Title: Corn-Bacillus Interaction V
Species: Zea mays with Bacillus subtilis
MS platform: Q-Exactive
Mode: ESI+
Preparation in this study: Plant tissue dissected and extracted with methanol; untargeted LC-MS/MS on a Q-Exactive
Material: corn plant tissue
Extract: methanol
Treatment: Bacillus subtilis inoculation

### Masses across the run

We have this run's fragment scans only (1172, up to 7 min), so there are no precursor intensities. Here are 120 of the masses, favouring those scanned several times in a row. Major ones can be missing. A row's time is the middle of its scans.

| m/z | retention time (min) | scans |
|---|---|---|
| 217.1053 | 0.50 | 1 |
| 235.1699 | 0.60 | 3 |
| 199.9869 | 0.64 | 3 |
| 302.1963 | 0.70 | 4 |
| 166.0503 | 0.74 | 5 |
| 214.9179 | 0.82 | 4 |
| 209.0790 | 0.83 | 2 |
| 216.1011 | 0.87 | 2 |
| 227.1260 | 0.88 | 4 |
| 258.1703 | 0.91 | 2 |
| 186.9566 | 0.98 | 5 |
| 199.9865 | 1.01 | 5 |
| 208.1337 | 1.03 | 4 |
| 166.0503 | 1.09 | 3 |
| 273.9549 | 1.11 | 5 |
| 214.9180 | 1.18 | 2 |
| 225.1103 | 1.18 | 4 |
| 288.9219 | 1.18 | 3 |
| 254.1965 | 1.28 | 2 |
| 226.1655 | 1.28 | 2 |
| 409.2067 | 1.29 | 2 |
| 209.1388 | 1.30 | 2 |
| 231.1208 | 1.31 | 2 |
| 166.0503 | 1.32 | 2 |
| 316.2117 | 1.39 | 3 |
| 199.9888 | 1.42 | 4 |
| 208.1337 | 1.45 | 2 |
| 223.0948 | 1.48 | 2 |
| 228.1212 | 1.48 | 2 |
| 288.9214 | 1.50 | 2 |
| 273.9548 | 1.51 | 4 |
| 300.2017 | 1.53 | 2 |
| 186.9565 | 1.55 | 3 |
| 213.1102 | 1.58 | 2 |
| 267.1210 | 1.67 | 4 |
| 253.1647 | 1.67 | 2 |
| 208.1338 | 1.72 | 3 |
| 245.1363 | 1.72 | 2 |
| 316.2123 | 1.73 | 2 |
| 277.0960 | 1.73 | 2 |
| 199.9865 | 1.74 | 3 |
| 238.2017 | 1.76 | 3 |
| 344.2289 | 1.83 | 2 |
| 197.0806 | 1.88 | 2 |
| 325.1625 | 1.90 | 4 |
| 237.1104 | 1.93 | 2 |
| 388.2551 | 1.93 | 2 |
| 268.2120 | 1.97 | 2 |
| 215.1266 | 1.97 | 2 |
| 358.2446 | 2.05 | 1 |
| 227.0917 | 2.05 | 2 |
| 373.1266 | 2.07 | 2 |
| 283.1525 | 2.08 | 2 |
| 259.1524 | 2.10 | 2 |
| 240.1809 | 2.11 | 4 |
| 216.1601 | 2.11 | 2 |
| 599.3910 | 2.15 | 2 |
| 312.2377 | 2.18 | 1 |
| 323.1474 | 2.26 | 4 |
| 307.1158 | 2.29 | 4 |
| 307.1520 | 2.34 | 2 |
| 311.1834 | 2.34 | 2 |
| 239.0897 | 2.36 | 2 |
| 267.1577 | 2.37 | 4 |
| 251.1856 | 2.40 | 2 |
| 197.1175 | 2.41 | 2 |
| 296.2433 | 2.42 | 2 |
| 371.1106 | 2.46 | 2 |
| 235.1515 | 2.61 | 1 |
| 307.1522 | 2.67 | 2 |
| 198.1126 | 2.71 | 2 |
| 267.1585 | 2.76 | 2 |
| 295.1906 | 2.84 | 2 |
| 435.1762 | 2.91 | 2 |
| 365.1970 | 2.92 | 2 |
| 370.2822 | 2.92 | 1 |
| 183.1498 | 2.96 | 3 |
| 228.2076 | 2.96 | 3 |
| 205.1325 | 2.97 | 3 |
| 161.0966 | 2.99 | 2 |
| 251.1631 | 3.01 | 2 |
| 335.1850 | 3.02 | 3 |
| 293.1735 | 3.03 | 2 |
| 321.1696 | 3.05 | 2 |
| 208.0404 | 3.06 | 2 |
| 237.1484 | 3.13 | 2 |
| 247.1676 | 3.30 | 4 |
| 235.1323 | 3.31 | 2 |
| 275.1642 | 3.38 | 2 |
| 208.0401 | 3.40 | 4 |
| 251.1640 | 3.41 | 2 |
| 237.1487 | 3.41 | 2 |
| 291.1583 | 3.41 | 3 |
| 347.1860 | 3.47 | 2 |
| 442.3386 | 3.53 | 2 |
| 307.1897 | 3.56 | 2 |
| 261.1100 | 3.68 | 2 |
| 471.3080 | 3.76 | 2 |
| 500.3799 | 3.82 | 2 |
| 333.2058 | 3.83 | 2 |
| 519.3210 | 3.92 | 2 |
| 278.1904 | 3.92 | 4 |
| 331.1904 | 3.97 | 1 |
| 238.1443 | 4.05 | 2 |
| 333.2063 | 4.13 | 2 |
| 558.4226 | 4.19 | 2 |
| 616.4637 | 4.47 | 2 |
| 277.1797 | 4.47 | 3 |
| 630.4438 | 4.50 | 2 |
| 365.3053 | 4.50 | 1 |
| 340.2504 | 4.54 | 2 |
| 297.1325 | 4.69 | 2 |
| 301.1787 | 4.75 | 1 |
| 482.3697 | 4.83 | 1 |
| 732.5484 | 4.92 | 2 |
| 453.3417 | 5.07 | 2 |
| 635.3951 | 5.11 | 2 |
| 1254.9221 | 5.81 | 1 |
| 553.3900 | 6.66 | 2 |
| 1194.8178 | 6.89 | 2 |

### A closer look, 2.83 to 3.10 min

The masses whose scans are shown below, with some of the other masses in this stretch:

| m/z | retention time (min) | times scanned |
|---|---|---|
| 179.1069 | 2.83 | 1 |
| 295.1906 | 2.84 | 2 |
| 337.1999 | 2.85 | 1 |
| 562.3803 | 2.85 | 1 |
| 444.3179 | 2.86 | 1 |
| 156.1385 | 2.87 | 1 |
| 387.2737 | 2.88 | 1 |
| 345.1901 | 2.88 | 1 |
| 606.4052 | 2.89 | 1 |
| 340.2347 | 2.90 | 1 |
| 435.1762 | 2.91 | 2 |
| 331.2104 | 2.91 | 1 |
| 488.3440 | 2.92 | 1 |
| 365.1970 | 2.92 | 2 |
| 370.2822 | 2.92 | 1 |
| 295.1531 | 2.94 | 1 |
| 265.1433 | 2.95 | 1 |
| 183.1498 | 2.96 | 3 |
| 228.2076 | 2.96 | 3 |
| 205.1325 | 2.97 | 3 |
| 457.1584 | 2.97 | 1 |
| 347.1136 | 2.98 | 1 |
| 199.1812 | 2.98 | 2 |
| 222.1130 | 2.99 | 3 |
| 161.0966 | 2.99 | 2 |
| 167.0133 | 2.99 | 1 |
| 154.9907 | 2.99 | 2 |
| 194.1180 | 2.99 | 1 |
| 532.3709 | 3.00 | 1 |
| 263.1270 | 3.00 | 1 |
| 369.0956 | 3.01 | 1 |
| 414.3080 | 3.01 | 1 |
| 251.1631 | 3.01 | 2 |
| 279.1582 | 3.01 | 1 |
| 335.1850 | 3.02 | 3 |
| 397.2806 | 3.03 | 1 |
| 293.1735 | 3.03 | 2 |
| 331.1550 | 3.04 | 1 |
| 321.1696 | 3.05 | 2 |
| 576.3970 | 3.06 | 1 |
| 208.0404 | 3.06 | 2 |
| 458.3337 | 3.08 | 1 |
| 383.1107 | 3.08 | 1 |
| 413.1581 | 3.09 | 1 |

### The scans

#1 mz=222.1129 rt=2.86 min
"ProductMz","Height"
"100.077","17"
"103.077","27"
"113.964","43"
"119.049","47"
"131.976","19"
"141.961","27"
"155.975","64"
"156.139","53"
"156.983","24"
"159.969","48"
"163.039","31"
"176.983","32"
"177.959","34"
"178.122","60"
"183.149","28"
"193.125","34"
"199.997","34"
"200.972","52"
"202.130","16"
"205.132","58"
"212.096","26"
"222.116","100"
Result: Neutral losses: CO2 to 178.122, C3H9N to 163.039. By mass alone: 156.139 C9H18NO+.

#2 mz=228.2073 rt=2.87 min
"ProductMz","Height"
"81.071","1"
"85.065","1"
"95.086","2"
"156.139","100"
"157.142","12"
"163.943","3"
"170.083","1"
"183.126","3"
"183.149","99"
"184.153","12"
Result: Ion formula probably C12H26N3O+. This scan alone may not settle the call. (p = 0.84).
Peak assignments: 183.149 = C10H19N2O+ loss of C2H7N; 156.139 = C9H18NO+ loss of C3H8N2

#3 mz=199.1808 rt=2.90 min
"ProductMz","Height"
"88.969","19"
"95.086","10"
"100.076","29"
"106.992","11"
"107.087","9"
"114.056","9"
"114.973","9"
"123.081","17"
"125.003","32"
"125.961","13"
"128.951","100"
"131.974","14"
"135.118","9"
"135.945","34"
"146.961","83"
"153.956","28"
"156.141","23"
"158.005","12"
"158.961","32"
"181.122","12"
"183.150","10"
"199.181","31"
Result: Ion formula probably C11H23N2O+. This spectrum alone may not be enough to confirm it. Much of the strong signal is not assigned to this ion.

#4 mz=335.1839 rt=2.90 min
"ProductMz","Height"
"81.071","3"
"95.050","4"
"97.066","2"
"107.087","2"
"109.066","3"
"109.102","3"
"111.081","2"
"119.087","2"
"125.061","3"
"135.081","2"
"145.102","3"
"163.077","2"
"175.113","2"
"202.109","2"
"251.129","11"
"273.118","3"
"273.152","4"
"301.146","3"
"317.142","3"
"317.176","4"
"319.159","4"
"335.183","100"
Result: Ion formula probably C17H28NaO5+. Another ion of the same compound would help confirm this.

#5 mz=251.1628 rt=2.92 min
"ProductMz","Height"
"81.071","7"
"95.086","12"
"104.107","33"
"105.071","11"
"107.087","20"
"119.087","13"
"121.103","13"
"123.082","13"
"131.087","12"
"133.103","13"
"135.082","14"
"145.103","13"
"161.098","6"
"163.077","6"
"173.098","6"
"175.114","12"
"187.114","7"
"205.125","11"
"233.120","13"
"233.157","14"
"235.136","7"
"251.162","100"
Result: By mass alone: 104.107 C5H14NO+, 81.071 C6H9+. Commonly read as 104.107 (choline), though other structures fit.

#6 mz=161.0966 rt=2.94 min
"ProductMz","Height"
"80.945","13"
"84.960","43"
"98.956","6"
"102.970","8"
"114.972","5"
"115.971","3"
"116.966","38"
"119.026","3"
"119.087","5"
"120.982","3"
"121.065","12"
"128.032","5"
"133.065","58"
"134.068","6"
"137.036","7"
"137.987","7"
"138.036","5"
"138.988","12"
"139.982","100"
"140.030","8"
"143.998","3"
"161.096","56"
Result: Ion formula probably C11H13O+. Another ion of the same compound would help confirm this. Much of the strong signal is not assigned to this ion.

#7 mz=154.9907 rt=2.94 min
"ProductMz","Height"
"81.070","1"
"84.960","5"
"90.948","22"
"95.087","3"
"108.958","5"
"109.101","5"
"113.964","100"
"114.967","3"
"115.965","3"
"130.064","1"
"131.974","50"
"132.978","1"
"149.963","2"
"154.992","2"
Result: Reads as inorganic or metal-containing ion. (p = 0.80)

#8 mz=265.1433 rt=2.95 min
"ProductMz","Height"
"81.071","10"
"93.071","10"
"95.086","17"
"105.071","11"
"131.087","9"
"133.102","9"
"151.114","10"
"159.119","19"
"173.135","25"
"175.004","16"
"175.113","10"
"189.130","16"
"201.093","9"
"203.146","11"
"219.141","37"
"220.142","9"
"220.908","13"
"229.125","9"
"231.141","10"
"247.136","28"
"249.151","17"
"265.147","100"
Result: By mass alone: 95.086 C7H11+, 93.071 C7H9+, 81.071 C6H9+.

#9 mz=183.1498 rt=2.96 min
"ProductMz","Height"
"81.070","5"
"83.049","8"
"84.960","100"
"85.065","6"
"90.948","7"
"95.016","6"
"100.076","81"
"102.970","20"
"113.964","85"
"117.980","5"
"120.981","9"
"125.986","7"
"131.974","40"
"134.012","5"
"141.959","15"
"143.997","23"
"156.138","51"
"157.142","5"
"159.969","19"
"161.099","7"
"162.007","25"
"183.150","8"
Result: Composition C10H19N2O+; not identified further. This scan alone may not settle the call. Much of the strong signal is not assigned to this ion.

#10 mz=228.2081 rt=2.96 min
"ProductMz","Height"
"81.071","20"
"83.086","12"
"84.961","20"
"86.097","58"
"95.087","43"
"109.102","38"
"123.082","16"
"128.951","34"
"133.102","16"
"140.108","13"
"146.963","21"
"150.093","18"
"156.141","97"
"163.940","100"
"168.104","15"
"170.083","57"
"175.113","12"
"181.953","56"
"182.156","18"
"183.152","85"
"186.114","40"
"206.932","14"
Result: Ion formula probably C12H26N3O+. This scan alone may not settle the call.

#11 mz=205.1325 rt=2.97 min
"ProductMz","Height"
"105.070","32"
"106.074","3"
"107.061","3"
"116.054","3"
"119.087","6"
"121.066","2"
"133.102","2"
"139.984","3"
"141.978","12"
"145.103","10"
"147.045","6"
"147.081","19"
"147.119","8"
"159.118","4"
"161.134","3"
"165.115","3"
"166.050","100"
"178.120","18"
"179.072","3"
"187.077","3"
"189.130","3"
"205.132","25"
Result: Ion formula probably C10H18N2NaO+. This scan alone may not settle the call. Much of the strong signal is not assigned to this ion.

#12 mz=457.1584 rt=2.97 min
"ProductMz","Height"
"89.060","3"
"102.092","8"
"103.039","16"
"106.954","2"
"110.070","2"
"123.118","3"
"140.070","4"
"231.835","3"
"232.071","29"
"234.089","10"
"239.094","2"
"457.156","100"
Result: Likely formula C21H26N2O8 ([M+Na]+, ion C21H26N2NaO8+). (p = 0.81). Class: Benzene and substituted derivatives. Another ion of the same compound would help confirm this.
Peak assignments: 457.156 = C21H26N2NaO8+ (precursor); 234.089 = C14H13NNaO+; 232.071 = C11H13NaO4+•; 140.070 = C7H10NO2+; 123.118 = C9H15+; 103.039 = C4H7O3+; 102.092 = C5H12NO+; 89.060 = C4H9O2+

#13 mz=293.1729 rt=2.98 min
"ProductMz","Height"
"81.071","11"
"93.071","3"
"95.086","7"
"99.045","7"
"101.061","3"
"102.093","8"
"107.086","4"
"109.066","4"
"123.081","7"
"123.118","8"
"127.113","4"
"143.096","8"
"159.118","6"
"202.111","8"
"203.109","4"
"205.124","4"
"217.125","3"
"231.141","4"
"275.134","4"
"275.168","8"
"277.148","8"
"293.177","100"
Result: By mass alone: 123.081 C8H11O+, 107.086 C8H11+, 95.086 C7H11+.

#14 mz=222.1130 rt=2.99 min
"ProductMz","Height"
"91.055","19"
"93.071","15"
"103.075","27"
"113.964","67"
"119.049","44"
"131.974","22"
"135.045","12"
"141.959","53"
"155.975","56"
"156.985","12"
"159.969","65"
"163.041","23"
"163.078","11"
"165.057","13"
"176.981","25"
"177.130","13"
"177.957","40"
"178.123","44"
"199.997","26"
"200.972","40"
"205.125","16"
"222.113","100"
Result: Composition C12H16NO3+; not identified further. This scan alone may not settle the call. Much of the strong signal is not assigned to this ion.

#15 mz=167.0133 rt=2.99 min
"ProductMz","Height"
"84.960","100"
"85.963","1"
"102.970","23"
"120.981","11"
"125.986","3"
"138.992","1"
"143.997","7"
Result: Reads as inorganic or metal-containing ion. (p = 0.80)

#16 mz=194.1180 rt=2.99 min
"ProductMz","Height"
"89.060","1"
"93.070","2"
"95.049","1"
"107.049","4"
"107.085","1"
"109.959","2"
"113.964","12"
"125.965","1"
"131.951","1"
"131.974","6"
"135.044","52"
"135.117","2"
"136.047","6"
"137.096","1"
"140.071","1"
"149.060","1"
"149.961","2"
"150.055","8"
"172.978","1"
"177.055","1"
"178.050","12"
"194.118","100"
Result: Likely formula C11H15NO2 ([M+H]+, ion C11H16NO2+). (p = 0.73).
Peak assignments: 194.118 = C11H16NO2+ (precursor); 150.055 = C8H8NO2+ loss of C3H8; 135.117 = C10H15+ loss of CHNO2; 135.044 = C8H7O2+ loss of C3H9N; 107.049 = C7H7O+ loss of C4H9NO

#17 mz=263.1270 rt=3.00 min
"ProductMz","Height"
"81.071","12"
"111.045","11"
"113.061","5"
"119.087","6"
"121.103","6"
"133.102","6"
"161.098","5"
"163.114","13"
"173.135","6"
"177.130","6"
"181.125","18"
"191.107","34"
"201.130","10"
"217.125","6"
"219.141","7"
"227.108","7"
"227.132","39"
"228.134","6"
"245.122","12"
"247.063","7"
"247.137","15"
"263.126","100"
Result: By mass alone: 81.071 C6H9+.

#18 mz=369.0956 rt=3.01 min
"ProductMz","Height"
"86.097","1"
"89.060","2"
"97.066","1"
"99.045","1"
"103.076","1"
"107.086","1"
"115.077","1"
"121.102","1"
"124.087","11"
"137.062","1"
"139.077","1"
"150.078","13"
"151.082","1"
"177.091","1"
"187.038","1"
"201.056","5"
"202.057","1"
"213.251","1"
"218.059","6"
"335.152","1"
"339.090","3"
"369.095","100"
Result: Composition C18H18NaO7+; not identified further. Another ion of the same compound would help confirm this.

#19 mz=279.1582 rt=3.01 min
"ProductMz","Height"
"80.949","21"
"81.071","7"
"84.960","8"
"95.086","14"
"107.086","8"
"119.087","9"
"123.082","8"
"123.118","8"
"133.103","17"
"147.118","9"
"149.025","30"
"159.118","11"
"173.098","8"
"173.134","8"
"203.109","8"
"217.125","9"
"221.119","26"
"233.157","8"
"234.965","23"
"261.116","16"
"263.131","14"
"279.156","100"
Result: By mass alone: 107.086 C8H11+, 95.086 C7H11+, 81.071 C6H9+.

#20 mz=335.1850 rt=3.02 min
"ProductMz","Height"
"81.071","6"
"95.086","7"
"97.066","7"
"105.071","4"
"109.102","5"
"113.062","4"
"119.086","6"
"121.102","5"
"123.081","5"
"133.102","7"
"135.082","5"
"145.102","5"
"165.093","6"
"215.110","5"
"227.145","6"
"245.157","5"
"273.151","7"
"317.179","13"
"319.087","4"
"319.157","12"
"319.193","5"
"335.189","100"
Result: By mass alone: 123.081 C8H11O+, 121.102 C9H13+, 119.086 C9H11+, 81.071 C6H9+.

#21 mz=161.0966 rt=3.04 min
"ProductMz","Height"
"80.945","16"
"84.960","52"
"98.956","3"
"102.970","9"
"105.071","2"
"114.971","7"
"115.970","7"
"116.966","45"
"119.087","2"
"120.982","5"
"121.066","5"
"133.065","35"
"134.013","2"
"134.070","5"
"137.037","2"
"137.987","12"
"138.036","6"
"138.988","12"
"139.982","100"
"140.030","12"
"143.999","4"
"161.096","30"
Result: Ion formula probably C11H13O+. May be an in-source fragment. Much of the strong signal is not assigned to this ion.

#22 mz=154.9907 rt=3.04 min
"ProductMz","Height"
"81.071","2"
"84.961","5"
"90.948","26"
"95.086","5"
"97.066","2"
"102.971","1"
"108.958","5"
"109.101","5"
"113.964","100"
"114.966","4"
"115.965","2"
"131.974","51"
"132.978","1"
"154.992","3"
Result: Reads as iron adduct ion (FeC4H7N2O+). (p = 0.92)

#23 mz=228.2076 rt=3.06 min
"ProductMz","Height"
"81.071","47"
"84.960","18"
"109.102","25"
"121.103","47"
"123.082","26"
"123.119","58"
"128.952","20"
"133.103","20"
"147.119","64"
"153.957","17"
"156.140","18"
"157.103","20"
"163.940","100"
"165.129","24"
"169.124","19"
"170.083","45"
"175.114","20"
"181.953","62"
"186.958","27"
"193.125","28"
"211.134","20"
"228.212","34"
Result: Ion formula probably C12H26N3O+. This scan alone may not settle the call.

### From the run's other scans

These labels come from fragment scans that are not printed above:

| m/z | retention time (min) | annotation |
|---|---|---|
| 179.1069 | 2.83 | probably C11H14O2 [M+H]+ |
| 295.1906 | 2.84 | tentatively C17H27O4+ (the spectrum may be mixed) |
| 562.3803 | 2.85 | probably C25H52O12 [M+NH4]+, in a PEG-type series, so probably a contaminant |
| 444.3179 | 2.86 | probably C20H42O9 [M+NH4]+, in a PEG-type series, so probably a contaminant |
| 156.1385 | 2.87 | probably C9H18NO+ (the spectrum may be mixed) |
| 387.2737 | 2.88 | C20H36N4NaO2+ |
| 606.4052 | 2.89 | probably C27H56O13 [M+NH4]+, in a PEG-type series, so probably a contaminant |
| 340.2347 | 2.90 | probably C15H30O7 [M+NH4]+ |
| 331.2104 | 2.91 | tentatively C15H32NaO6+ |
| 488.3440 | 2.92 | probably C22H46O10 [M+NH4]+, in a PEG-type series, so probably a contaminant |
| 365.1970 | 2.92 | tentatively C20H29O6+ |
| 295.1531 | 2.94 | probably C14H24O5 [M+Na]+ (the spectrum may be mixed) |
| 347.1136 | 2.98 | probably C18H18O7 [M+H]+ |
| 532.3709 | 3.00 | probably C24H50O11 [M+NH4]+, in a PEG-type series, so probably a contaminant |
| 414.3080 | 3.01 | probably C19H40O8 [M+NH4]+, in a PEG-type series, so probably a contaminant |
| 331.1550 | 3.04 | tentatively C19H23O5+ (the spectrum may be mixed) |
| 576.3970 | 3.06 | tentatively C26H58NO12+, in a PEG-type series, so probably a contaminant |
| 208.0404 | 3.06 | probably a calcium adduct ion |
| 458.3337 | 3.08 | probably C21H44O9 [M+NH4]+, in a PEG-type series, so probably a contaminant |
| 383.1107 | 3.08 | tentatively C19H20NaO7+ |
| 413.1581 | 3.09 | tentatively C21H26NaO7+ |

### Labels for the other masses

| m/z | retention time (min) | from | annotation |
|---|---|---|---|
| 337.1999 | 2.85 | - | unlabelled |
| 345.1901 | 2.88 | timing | probably [M+Na]+ of the molecule that gives 340.2347 (C15H30O7) |
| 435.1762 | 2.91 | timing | probably [M+H]+ of the molecule that gives 457.1584 (C21H26N2O8) |
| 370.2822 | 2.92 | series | probably a PEG-type polymer or detergent, in a series 44.026 Da apart in neutral mass |
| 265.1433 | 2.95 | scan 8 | unlabelled |
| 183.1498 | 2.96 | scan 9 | probably C10H19N2O+ (the spectrum may be mixed) |
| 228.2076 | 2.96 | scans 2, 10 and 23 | tentatively C12H26N3O+ |
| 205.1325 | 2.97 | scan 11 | tentatively C10H18N2NaO+ (the spectrum may be mixed) |
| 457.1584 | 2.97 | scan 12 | probably C21H26N2O8 [M+Na]+ |
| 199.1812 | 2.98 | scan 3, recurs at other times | tentatively C11H23N2O+ (the spectrum may be mixed) (perhaps background, or a peak's tail) |
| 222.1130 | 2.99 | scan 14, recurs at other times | probably C12H16NO3+ (the spectrum may be mixed) (perhaps background, or a peak's tail) |
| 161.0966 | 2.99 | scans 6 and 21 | tentatively C11H13O+ (the spectrum may be mixed) |
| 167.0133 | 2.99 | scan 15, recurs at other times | probably an inorganic or metal-containing ion (perhaps background, or a peak's tail) |
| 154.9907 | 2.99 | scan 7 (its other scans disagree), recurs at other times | probably an inorganic or metal-containing ion (perhaps background, or a peak's tail) |
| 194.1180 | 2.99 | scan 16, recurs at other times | probably C11H15NO2 [M+H]+ (perhaps background, or a peak's tail) |
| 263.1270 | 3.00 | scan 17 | unlabelled |
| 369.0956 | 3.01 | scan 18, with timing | probably [M+Na]+ of the molecule that gives 347.1136 (C18H18O7) |
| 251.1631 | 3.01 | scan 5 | unlabelled |
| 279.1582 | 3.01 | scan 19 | unlabelled |
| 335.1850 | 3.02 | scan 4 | tentatively C17H28NaO5+ |
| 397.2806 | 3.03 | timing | probably [M+H]+ of the molecule that gives 414.3080 (C19H40O8), in a PEG-type series, so probably a contaminant |
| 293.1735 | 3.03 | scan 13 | unlabelled |
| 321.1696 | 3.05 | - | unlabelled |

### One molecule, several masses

- At 2.90 min, 2 masses probably come from one molecule, C15H30O7: 340.2347 [M+NH4]+ and 345.1901 [M+Na]+.
- At 2.97 min, 2 masses probably come from one molecule, C21H26N2O8: 457.1584 [M+Na]+ and 435.1762 [M+H]+.
- At 2.98 min, 2 masses probably come from one molecule, C18H18O7: 347.1136 [M+H]+ and 369.0956 [M+Na]+.
- At 3.01 min, 2 masses probably come from one molecule, C19H40O8, in a PEG-type series, so probably a contaminant: 414.3080 [M+NH4]+ and 397.2806 [M+H]+.